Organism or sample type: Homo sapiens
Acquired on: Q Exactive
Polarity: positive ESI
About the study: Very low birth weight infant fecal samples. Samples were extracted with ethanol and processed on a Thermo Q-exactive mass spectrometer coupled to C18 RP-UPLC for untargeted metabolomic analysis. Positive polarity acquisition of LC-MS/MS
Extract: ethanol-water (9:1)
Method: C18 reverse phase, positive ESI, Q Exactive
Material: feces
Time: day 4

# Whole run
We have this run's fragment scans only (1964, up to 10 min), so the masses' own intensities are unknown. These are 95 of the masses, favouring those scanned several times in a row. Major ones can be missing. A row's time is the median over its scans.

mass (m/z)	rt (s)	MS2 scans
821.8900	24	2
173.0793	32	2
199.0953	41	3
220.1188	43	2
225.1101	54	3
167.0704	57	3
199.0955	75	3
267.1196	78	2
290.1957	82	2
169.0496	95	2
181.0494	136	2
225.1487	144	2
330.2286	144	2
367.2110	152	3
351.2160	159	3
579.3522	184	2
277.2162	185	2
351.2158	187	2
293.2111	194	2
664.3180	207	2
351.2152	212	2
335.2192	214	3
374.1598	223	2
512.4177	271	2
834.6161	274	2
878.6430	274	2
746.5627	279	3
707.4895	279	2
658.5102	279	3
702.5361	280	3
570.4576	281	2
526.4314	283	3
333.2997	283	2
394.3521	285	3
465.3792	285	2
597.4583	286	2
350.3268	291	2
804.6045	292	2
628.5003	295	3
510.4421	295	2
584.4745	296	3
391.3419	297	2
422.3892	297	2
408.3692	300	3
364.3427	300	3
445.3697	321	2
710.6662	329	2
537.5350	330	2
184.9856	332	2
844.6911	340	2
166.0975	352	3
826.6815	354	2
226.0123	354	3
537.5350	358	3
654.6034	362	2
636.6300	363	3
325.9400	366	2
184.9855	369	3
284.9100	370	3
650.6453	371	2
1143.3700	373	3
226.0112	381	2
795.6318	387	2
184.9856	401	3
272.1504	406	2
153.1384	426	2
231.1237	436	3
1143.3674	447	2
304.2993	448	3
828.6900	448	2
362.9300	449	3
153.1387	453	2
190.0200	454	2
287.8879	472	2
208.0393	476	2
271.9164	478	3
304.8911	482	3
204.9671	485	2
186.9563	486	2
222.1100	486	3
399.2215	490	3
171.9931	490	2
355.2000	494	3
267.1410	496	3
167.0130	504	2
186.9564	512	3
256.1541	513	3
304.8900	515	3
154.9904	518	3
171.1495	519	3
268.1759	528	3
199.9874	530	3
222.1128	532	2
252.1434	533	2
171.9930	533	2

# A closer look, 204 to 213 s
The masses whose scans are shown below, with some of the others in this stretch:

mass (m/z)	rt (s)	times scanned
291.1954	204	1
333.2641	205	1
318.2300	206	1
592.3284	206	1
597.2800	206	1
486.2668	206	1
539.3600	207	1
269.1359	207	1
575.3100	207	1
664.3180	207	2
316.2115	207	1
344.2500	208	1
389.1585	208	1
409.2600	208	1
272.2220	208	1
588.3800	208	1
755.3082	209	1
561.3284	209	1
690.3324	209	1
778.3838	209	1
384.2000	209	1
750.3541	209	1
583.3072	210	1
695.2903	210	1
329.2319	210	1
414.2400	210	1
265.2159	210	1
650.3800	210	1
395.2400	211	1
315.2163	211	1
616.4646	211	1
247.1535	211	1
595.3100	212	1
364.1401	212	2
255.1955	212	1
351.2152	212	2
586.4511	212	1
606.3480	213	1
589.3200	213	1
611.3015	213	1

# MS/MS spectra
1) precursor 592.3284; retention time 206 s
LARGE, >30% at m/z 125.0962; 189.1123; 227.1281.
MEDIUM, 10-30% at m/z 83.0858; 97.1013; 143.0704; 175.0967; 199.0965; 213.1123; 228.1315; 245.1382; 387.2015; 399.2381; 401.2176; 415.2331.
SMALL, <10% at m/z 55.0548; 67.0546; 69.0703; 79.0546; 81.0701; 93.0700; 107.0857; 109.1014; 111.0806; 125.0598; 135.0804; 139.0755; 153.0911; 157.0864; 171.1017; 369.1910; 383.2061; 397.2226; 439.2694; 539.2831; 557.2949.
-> Ion formula probably C28H50NO12+.
Peak assignments:
557.2949 C28H45O11+ loss of H2O + NH3
539.2831 C28H43O10+ loss of 2 H2O + NH3
439.2694 C24H39O7+ loss of C4H11NO5
415.2331 C21H35O8+ loss of C7H15NO4
401.2176 C20H33O8+ loss of C8H17NO4
399.2381 C21H35O7+ loss of C7H15NO5
397.2226 C21H33O7+ loss of C7H17NO5
387.2015 C19H31O8+
383.2061 C20H31O7+
369.1910 C19H29O7+
245.1382 C12H21O5+
227.1281 C12H19O4+
213.1123 C11H17O4+
199.0965 C10H15O4+
189.1123 C9H17O4+
175.0967 C8H15O4+
171.1017 C9H15O3+
157.0864 C8H13O3+
153.0911 C9H13O2+
143.0704 C7H11O3+
139.0755 C8H11O2+
135.0804 C9H11O+
125.0962 C8H13O+
125.0598 C7H9O2+
111.0806 C7H11O+
109.1014 C8H13+
107.0857 C8H11+
97.1013 C7H13+
93.0700 C7H9+
83.0858 C6H11+
81.0701 C6H9+
69.0703 C5H9+
67.0546 C5H7+
55.0548 C4H7+

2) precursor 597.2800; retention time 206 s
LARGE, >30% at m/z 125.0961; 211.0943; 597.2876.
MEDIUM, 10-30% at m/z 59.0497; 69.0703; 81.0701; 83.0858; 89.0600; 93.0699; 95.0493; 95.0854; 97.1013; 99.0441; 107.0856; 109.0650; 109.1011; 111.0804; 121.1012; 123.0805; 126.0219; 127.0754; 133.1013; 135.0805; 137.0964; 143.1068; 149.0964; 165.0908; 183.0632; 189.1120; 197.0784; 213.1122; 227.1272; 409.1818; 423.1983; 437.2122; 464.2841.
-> Small ions: 149.0964 C10H13O+, 137.0964 C9H13O+, 133.1013 C10H13+, 121.1012 C9H13+, 109.1011 C8H13+, 109.0650 C7H9O+, 107.0856 C8H11+, 97.1013 C7H13+, 95.0854 C7H11+, 95.0493 C6H7O+, 93.0699 C7H9+, 89.0600 C4H9O2+, 83.0858 C6H11+, 81.0701 C6H9+, 69.0703 C5H9+, 59.0497 C3H7O+. Possible markers: 89.0600 (polyethylene glycol unit).

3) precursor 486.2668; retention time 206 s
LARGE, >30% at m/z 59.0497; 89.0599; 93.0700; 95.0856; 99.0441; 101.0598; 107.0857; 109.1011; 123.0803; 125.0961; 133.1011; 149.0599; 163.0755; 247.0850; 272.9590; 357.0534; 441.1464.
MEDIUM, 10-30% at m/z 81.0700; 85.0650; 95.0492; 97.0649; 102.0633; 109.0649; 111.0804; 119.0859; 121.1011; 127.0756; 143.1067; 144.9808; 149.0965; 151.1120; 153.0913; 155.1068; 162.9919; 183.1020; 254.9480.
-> Ion formula probably C22H41NNaO9+. Another ion of the same compound would help confirm this. Confidence 0.81.
Peak assignments:
247.0850 C13H13NO4+•
183.1020 C10H15O3+
163.0755 C10H11O2+
155.1068 C9H15O2+
153.0913 C9H13O2+
151.1120 C10H15O+
149.0965 C10H13O+
149.0599 C9H9O2+
143.1067 C8H15O2+
133.1011 C10H13+
127.0756 C7H11O2+
125.0961 C8H13O+
123.0803 C8H11O+
121.1011 C9H13+
119.0859 C9H11+
111.0804 C7H11O+
109.1011 C8H13+
109.0649 C7H9O+
107.0857 C8H11+
101.0598 C5H9O2+
99.0441 C5H7O2+
97.0649 C6H9O+
95.0856 C7H11+
95.0492 C6H7O+
93.0700 C7H9+
89.0599 C4H9O2+
85.0650 C5H9O+
81.0700 C6H9+
59.0497 C3H7O+

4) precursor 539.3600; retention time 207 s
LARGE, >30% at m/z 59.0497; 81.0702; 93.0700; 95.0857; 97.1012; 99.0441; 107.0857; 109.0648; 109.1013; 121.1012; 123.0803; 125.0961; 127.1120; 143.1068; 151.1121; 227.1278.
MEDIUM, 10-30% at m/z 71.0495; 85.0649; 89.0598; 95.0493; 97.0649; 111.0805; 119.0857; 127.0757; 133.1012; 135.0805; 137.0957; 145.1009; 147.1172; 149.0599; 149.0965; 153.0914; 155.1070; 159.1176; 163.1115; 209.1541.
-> Ion formula probably C30H51O8+. Confidence 0.88.
Peak assignments:
227.1278 C12H19O4+
209.1541 C13H21O2+
163.1115 C11H15O+
159.1176 C12H15+
155.1070 C9H15O2+
153.0914 C9H13O2+
151.1121 C10H15O+
149.0965 C10H13O+
149.0599 C9H9O2+
147.1172 C11H15+
145.1009 C11H13+
143.1068 C8H15O2+
137.0957 C9H13O+
135.0805 C9H11O+
133.1012 C10H13+
127.1120 C8H15O+
127.0757 C7H11O2+
125.0961 C8H13O+
123.0803 C8H11O+
121.1012 C9H13+
119.0857 C9H11+
111.0805 C7H11O+
109.1013 C8H13+
109.0648 C7H9O+
107.0857 C8H11+
99.0441 C5H7O2+
97.1012 C7H13+
97.0649 C6H9O+
95.0857 C7H11+
95.0493 C6H7O+
93.0700 C7H9+
85.0649 C5H9O+
81.0702 C6H9+
71.0495 C4H7O+
59.0497 C3H7O+

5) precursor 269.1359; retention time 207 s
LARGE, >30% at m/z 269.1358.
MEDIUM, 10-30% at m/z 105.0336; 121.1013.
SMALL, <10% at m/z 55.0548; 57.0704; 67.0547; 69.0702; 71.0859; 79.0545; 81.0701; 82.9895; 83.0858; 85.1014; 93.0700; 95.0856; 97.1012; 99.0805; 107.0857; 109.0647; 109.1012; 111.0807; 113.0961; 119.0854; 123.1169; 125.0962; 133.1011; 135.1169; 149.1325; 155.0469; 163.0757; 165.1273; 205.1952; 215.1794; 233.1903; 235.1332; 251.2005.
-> Ion formula probably C12H22NaO5+. This spectrum alone may not be enough to confirm it. Confidence 0.66.
Peak assignments:
269.1358 C12H22NaO5+ precursor
165.1273 C11H17O+
163.0757 C10H11O2+
149.1325 C11H17+
135.1169 C10H15+
133.1011 C10H13+
125.0962 C8H13O+ loss of C4H9NaO4
123.1169 C9H15+ loss of C3H7NaO5
121.1013 C9H13+
119.0854 C9H11+
113.0961 C7H13O+ loss of C5H9NaO4
111.0807 C7H11O+ loss of C5H11NaO4
109.1012 C8H13+ loss of C4H9NaO5
109.0647 C7H9O+
107.0857 C8H11+
105.0336 C7H5O+
99.0805 C6H11O+ loss of C6H11NaO4
97.1012 C7H13+ loss of C5H9NaO5
95.0856 C7H11+ loss of C5H11NaO5
93.0700 C7H9+
85.1014 C6H13+ loss of C6H9NaO5
83.0858 C6H11+ loss of C6H11NaO5
81.0701 C6H9+ loss of C6H13NaO5
79.0545 C6H7+
71.0859 C5H11+ loss of C7H11NaO5
69.0702 C5H9+
67.0547 C5H7+
57.0704 C4H9+
55.0548 C4H7+

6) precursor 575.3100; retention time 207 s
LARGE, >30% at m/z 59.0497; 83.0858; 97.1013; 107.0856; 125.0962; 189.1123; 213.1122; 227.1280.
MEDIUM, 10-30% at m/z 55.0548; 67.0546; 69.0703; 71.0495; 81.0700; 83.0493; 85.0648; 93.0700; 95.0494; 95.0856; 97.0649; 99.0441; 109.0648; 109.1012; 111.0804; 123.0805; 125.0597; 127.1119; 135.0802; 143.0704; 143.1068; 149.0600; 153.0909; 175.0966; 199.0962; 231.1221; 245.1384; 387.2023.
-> Ion formula probably C28H47O12+.
Peak assignments:
387.2023 C19H31O8+ loss of C9H16O4
245.1384 C12H21O5+
231.1221 C11H19O5+
227.1280 C12H19O4+
213.1122 C11H17O4+
199.0962 C10H15O4+
189.1123 C9H17O4+
175.0966 C8H15O4+
153.0909 C9H13O2+
149.0600 C9H9O2+
143.1068 C8H15O2+
143.0704 C7H11O3+
135.0802 C9H11O+
127.1119 C8H15O+
125.0962 C8H13O+
125.0597 C7H9O2+
123.0805 C8H11O+
111.0804 C7H11O+
109.1012 C8H13+
109.0648 C7H9O+
107.0856 C8H11+
99.0441 C5H7O2+
97.1013 C7H13+
97.0649 C6H9O+
95.0856 C7H11+
95.0494 C6H7O+
93.0700 C7H9+
85.0648 C5H9O+
83.0858 C6H11+
83.0493 C5H7O+
81.0700 C6H9+
71.0495 C4H7O+
69.0703 C5H9+
67.0546 C5H7+
59.0497 C3H7O+
55.0548 C4H7+

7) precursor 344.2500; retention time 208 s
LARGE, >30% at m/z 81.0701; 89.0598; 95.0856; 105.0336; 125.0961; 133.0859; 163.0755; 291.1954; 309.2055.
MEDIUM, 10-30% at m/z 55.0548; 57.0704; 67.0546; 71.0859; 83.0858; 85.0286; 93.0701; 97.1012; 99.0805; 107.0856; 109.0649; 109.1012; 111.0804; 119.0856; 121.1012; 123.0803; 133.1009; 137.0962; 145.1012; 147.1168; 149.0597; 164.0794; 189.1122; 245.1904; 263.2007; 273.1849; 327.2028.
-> Small ions: 133.1009 C10H13+, 121.1012 C9H13+, 119.0856 C9H11+, 109.1012 C8H13+, 107.0856 C8H11+, 97.1012 C7H13+, 95.0856 C7H11+, 93.0701 C7H9+, 89.0598 C4H9O2+, 85.0286 C4H5O2+, 83.0858 C6H11+, 81.0701 C6H9+, 71.0859 C5H11+, 67.0546 C5H7+, 57.0704 C4H9+, 55.0548 C4H7+. Possible markers: 89.0598 (polyethylene glycol unit).

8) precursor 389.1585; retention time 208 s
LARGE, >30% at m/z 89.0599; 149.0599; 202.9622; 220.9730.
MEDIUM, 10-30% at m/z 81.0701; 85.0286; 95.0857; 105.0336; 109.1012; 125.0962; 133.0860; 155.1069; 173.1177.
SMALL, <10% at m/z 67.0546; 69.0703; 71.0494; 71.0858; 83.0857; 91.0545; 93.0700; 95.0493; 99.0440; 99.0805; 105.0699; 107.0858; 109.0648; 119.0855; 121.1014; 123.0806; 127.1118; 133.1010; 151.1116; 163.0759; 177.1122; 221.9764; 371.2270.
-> Small ions: 173.1177 C9H17O3+, 133.1010 C10H13+, 121.1014 C9H13+, 119.0855 C9H11+, 109.1012 C8H13+, 107.0858 C8H11+, 105.0699 C8H9+, 95.0857 C7H11+, 95.0493 C6H7O+, 93.0700 C7H9+, 91.0545 C7H7+, 89.0599 C4H9O2+, 85.0286 C4H5O2+, 83.0857 C6H11+, 81.0701 C6H9+, 71.0858 C5H11+, 71.0494 C4H7O+, 69.0703 C5H9+, 67.0546 C5H7+. Possible markers: 89.0599 (polyethylene glycol unit).

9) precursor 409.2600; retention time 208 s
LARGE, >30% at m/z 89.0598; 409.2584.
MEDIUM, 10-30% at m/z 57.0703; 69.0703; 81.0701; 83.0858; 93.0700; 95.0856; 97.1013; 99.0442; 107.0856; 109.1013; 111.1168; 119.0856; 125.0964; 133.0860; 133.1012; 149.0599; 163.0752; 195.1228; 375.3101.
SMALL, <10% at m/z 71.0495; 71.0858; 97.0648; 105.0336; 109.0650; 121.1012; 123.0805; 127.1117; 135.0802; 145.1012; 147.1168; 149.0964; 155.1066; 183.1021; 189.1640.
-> Small ions: 149.0964 C10H13O+, 147.1168 C11H15+, 145.1012 C11H13+, 133.1012 C10H13+, 125.0964 C8H13O+, 121.1012 C9H13+, 119.0856 C9H11+, 111.1168 C8H15+, 109.1013 C8H13+, 109.0650 C7H9O+, 107.0856 C8H11+, 97.1013 C7H13+, 95.0856 C7H11+, 93.0700 C7H9+, 89.0598 C4H9O2+, 83.0858 C6H11+, 81.0701 C6H9+, 71.0858 C5H11+, 71.0495 C4H7O+, 69.0703 C5H9+, 57.0703 C4H9+. Possible markers: 89.0598 (polyethylene glycol unit).

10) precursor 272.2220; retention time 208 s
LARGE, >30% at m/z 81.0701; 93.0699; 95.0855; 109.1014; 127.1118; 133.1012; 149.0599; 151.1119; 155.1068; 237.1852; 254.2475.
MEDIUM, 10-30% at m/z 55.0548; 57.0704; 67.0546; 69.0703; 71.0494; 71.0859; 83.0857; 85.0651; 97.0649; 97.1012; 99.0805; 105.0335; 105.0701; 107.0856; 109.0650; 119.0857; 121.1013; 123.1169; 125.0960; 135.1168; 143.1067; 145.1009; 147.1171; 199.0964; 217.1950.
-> Ion C15H30NO3+, likely [M+NH4]+ of C15H26O3; structure open. Confidence 0.97.
Peak assignments:
237.1852 C15H25O2+ loss of H2O + NH3
155.1068 C9H15O2+ loss of C6H15NO
147.1171 C11H15+
145.1009 C11H13+
143.1067 C8H15O2+ loss of C7H15NO
135.1168 C10H15+
133.1012 C10H13+
127.1118 C8H15O+ loss of C7H15NO2
125.0960 C8H13O+ loss of C7H17NO2
123.1169 C9H15+ loss of C6H15NO3
121.1013 C9H13+
119.0857 C9H11+
109.1014 C8H13+ loss of C7H17NO3
109.0650 C7H9O+
107.0856 C8H11+
105.0701 C8H9+
105.0335 C7H5O+
99.0805 C6H11O+ loss of C9H19NO2
97.1012 C7H13+ loss of C8H17NO3
97.0649 C6H9O+ loss of C9H21NO2
95.0855 C7H11+ loss of C8H19NO3
93.0699 C7H9+
85.0651 C5H9O+ loss of C10H21NO2
83.0857 C6H11+ loss of C9H19NO3
81.0701 C6H9+ loss of C9H21NO3
71.0859 C5H11+
71.0494 C4H7O+
69.0703 C5H9+
67.0546 C5H7+
57.0704 C4H9+
55.0548 C4H7+

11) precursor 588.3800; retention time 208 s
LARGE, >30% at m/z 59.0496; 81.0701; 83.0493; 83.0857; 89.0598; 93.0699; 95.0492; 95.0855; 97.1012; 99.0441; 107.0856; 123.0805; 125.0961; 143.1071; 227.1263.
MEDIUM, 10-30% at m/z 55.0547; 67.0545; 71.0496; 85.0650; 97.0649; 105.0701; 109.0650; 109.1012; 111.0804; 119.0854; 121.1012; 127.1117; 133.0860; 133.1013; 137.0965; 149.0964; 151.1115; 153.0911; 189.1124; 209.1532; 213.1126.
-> Small ions: 149.0964 C10H13O+, 143.1071 C8H15O2+, 137.0965 C9H13O+, 133.1013 C10H13+, 121.1012 C9H13+, 119.0854 C9H11+, 109.1012 C8H13+, 109.0650 C7H9O+, 107.0856 C8H11+, 105.0701 C8H9+, 97.1012 C7H13+, 95.0855 C7H11+, 93.0699 C7H9+, 89.0598 C4H9O2+, 85.0650 C5H9O+, 83.0857 C6H11+, 83.0493 C5H7O+, 81.0701 C6H9+, 71.0496 C4H7O+, 67.0545 C5H7+, 59.0496 C3H7O+, 55.0547 C4H7+. Possible markers: 89.0598 (polyethylene glycol unit).

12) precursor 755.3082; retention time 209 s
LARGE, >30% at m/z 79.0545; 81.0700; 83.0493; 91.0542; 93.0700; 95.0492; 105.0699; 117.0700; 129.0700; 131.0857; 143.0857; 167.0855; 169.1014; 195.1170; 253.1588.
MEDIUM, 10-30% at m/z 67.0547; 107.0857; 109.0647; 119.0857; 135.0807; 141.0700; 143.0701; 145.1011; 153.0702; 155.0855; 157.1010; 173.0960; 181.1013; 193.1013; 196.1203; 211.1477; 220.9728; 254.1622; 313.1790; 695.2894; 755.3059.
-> Ion formula probably C34H52NaO17+. Another ion of the same compound would help confirm this. Confidence 0.73.
Peak assignments:
755.3059 C34H52NaO17+ precursor
695.2894 C32H48NaO15+ loss of C2H4O2
253.1588 C18H21O+
211.1477 C16H19+
195.1170 C15H15+
193.1013 C15H13+
181.1013 C14H13+
173.0960 C12H13O+
169.1014 C13H13+
167.0855 C13H11+
157.1010 C12H13+
155.0855 C12H11+
153.0702 C12H9+
145.1011 C11H13+
143.0857 C11H11+
143.0701 C7H11O3+
141.0700 C11H9+
135.0807 C9H11O+
131.0857 C10H11+
129.0700 C10H9+
119.0857 C9H11+
117.0700 C9H9+
109.0647 C7H9O+
107.0857 C8H11+
105.0699 C8H9+
95.0492 C6H7O+
93.0700 C7H9+
91.0542 C7H7+
83.0493 C5H7O+
81.0700 C6H9+
79.0545 C6H7+
67.0547 C5H7+

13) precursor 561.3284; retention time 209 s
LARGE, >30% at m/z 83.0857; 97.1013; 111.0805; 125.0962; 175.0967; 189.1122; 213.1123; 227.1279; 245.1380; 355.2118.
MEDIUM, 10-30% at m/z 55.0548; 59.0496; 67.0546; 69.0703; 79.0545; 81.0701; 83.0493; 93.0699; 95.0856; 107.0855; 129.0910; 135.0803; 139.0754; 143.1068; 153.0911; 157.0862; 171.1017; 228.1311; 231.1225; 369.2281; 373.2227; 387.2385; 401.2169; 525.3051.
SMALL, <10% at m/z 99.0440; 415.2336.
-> Ion formula probably C28H49O11+.
Peak assignments:
525.3051 C28H45O9+ loss of 2 H2O
415.2336 C21H35O8+ loss of C7H14O3
401.2169 C20H33O8+ loss of C8H16O3
387.2385 C20H35O7+ loss of C8H14O4
373.2227 C19H33O7+ loss of C9H16O4
369.2281 C20H33O6+ loss of C8H16O5
355.2118 C19H31O6+
245.1380 C12H21O5+
231.1225 C11H19O5+
227.1279 C12H19O4+
213.1123 C11H17O4+
189.1122 C9H17O4+
175.0967 C8H15O4+
171.1017 C9H15O3+
157.0862 C8H13O3+
153.0911 C9H13O2+
143.1068 C8H15O2+
139.0754 C8H11O2+
135.0803 C9H11O+
129.0910 C7H13O2+
125.0962 C8H13O+
111.0805 C7H11O+
107.0855 C8H11+
99.0440 C5H7O2+
97.1013 C7H13+
95.0856 C7H11+
93.0699 C7H9+
83.0857 C6H11+
83.0493 C5H7O+
81.0701 C6H9+
79.0545 C6H7+
69.0703 C5H9+
67.0546 C5H7+
59.0496 C3H7O+
55.0548 C4H7+

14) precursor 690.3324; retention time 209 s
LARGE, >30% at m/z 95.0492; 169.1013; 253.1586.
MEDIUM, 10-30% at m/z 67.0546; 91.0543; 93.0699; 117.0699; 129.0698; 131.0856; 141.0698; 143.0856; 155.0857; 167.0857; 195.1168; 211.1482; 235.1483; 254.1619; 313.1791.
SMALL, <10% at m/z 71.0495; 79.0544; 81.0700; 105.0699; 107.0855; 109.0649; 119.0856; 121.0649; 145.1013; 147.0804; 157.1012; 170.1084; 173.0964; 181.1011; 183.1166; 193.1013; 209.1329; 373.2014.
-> Ion C32H52NO15+, likely [M+NH4]+ of C32H48O15; structure open. Confidence 0.82.
Peak assignments:
373.2014 C22H29O5+
313.1791 C20H25O3+
253.1586 C18H21O+
235.1483 C18H19+
211.1482 C16H19+
209.1329 C16H17+
195.1168 C15H15+
193.1013 C15H13+
183.1166 C14H15+
181.1011 C14H13+
173.0964 C12H13O+
169.1013 C13H13+
167.0857 C13H11+
157.1012 C12H13+
155.0857 C12H11+
147.0804 C10H11O+
145.1013 C11H13+
143.0856 C11H11+
141.0698 C11H9+
131.0856 C10H11+
129.0698 C10H9+
121.0649 C8H9O+
119.0856 C9H11+
117.0699 C9H9+
109.0649 C7H9O+
107.0855 C8H11+
105.0699 C8H9+
95.0492 C6H7O+
93.0699 C7H9+
91.0543 C7H7+
81.0700 C6H9+
79.0544 C6H7+
71.0495 C4H7O+
67.0546 C5H7+

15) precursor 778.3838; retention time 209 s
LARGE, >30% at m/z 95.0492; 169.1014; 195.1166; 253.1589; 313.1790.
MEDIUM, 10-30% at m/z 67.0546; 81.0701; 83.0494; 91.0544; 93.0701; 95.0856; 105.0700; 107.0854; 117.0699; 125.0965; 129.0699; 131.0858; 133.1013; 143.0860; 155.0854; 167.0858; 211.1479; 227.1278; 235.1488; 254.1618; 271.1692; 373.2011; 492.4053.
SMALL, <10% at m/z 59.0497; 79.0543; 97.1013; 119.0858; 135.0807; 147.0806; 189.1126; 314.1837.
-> Small ions: 169.1014 C13H13+, 155.0854 C12H11+, 143.0860 C11H11+, 135.0807 C9H11O+, 133.1013 C10H13+, 131.0858 C10H11+, 129.0699 C10H9+, 125.0965 C8H13O+, 119.0858 C9H11+, 117.0699 C9H9+, 107.0854 C8H11+, 105.0700 C8H9+, 97.1013 C7H13+, 95.0856 C7H11+, 93.0701 C7H9+, 91.0544 C7H7+, 83.0494 C5H7O+, 81.0701 C6H9+, 79.0543 C6H7+, 67.0546 C5H7+, 59.0497 C3H7O+. Possible markers: 91.0544 (benzyl or tropylium).

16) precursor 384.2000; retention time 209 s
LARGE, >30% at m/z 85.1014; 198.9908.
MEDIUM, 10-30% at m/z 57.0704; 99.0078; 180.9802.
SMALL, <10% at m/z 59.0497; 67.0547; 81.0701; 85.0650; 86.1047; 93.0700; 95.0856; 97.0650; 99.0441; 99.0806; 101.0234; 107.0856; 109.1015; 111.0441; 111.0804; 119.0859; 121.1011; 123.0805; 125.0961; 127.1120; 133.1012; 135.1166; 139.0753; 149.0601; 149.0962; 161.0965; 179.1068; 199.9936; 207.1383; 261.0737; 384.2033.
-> Small ions: 133.1012 C10H13+, 109.1015 C8H13+, 107.0856 C8H11+, 101.0234 C4H5O3+, 99.0078 C4H3O3+, 95.0856 C7H11+, 93.0700 C7H9+, 85.1014 C6H13+, 85.0650 C5H9O+, 81.0701 C6H9+, 57.0704 C4H9+.

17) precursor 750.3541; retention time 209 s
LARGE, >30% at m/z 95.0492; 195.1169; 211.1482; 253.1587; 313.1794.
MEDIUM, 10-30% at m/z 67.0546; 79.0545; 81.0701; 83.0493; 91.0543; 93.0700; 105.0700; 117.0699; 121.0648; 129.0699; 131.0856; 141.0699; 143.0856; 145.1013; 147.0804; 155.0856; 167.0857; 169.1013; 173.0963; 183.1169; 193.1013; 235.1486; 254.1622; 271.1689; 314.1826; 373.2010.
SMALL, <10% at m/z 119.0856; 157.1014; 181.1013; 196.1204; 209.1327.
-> Ion C34H56NO17+, likely [M+NH4]+ of C34H52O17; structure open. Confidence 0.75.
Peak assignments:
373.2010 C22H29O5+
313.1794 C20H25O3+
271.1689 C18H23O2+
253.1587 C18H21O+
235.1486 C18H19+
211.1482 C16H19+
209.1327 C16H17+
195.1169 C15H15+
193.1013 C15H13+
183.1169 C14H15+
181.1013 C14H13+
173.0963 C12H13O+
169.1013 C13H13+
167.0857 C13H11+
157.1014 C12H13+
155.0856 C12H11+
147.0804 C10H11O+
145.1013 C11H13+
143.0856 C11H11+
141.0699 C11H9+
131.0856 C10H11+
129.0699 C10H9+
121.0648 C8H9O+
119.0856 C9H11+
117.0699 C9H9+
105.0700 C8H9+
95.0492 C6H7O+
93.0700 C7H9+
91.0543 C7H7+
83.0493 C5H7O+
81.0701 C6H9+
79.0545 C6H7+
67.0546 C5H7+

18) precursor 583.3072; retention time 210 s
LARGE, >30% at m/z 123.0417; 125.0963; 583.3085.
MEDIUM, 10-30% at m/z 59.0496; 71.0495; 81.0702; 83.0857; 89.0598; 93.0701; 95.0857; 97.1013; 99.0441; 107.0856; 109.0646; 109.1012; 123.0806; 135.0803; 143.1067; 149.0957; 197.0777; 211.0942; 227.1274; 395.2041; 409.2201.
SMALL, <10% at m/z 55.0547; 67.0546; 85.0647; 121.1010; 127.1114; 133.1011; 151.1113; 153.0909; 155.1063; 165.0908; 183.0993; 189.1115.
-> Ion formula probably C28H48NaO11+. Confidence 0.57.
Peak assignments:
583.3085 C28H48NaO11+ precursor
409.2201 C20H34NaO7+ loss of C8H14O4
395.2041 C19H32NaO7+ loss of C9H16O4
227.1274 C12H19O4+
211.0942 C9H16NaO4+
197.0777 C8H14NaO4+
189.1115 C9H17O4+
183.0993 C8H16NaO3+
165.0908 C10H13O2+
155.1063 C9H15O2+
153.0909 C9H13O2+
151.1113 C10H15O+
149.0957 C10H13O+
143.1067 C8H15O2+
135.0803 C9H11O+
133.1011 C10H13+
127.1114 C8H15O+
125.0963 C8H13O+
123.0806 C8H11O+
123.0417 C5H8NaO2+
121.1010 C9H13+
109.1012 C8H13+
109.0646 C7H9O+
107.0856 C8H11+
99.0441 C5H7O2+
97.1013 C7H13+
95.0857 C7H11+
93.0701 C7H9+
89.0598 C4H9O2+
85.0647 C5H9O+
83.0857 C6H11+
81.0702 C6H9+
71.0495 C4H7O+
67.0546 C5H7+
59.0496 C3H7O+
55.0547 C4H7+

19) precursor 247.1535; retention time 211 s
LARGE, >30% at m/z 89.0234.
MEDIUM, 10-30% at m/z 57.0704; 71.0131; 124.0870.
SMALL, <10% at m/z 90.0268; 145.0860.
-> Tentatively dibutyl (s)-malate, CCCCOC(=O)CC(O)C(=O)OCCCC (C12H22O5, [M+H]+). Confidence 0.67. Class: Hydroxy acids and derivatives.
Structure candidates for C12H22O5 [M+H]+, most likely first:
dibutyl (s)-malate, CCCCOC(=O)CC(O)C(=O)OCCCC (0.67)
not listed (0.33)
Peak assignments:
145.0860 C7H13O3+ loss of C5H10O2
89.0234 C3H5O3+ loss of C9H18O2
71.0131 C3H3O2+ loss of C9H20O3
57.0704 C4H9+ loss of C8H14O5

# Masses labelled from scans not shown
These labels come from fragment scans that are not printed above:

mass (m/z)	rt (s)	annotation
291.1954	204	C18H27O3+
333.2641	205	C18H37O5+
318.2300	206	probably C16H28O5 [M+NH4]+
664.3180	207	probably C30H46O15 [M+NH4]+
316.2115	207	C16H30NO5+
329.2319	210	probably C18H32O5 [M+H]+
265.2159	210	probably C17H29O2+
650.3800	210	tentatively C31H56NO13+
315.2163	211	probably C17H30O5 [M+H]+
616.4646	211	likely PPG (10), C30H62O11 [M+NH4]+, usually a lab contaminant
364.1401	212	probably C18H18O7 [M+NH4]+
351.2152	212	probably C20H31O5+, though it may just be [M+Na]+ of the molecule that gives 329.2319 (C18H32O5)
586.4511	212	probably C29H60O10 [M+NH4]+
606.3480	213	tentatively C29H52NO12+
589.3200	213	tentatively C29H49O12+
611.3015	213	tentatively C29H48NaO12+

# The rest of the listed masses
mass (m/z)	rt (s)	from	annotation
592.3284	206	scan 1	tentatively C28H50NO12+
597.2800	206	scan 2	unknown
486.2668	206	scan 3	tentatively C22H41NNaO9+
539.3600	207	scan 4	tentatively C30H51O8+
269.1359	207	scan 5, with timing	probably [M+Na]+ of the molecule that gives 247.1535 (tentatively dibutyl (s)-malate), usually a lab contaminant
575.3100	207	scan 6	tentatively C28H47O12+
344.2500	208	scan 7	unknown
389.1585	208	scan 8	unknown
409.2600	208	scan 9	unknown
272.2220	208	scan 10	probably C15H26O3 [M+NH4]+
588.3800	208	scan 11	unknown
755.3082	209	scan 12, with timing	probably [M+Na]+ of the molecule that gives 750.3541 (C34H52O17)
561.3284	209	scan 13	tentatively C28H49O11+
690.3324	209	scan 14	probably C32H48O15 [M+NH4]+
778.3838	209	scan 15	unknown
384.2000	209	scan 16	unknown
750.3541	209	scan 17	probably C34H52O17 [M+NH4]+
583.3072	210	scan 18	tentatively C28H48NaO11+
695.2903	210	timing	probably [M+Na]+ of the molecule that gives 690.3324 (C32H48O15)
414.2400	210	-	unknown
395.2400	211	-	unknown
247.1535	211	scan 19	tentatively dibutyl (s)-malate, C12H22O5 [M+H]+, usually a lab contaminant
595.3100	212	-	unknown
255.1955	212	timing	probably [M+H]+ of the molecule that gives 272.2220 (C15H26O3)

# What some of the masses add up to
- At 208 s, 2 masses probably come from one molecule, C15H26O3: 272.2220 [M+NH4]+ and 255.1955 [M+H]+.
- At 209 s, 2 masses probably come from one molecule, C32H48O15: 690.3324 [M+NH4]+ and 695.2903 [M+Na]+.
- At 209 s, 2 masses probably come from one molecule, C34H52O17: 750.3541 [M+NH4]+ and 755.3082 [M+Na]+.
- At 211 s, 2 masses probably come from one molecule, tentatively dibutyl (s)-malate (C12H22O5), usually a lab contaminant: 247.1535 [M+H]+ and 269.1359 [M+Na]+.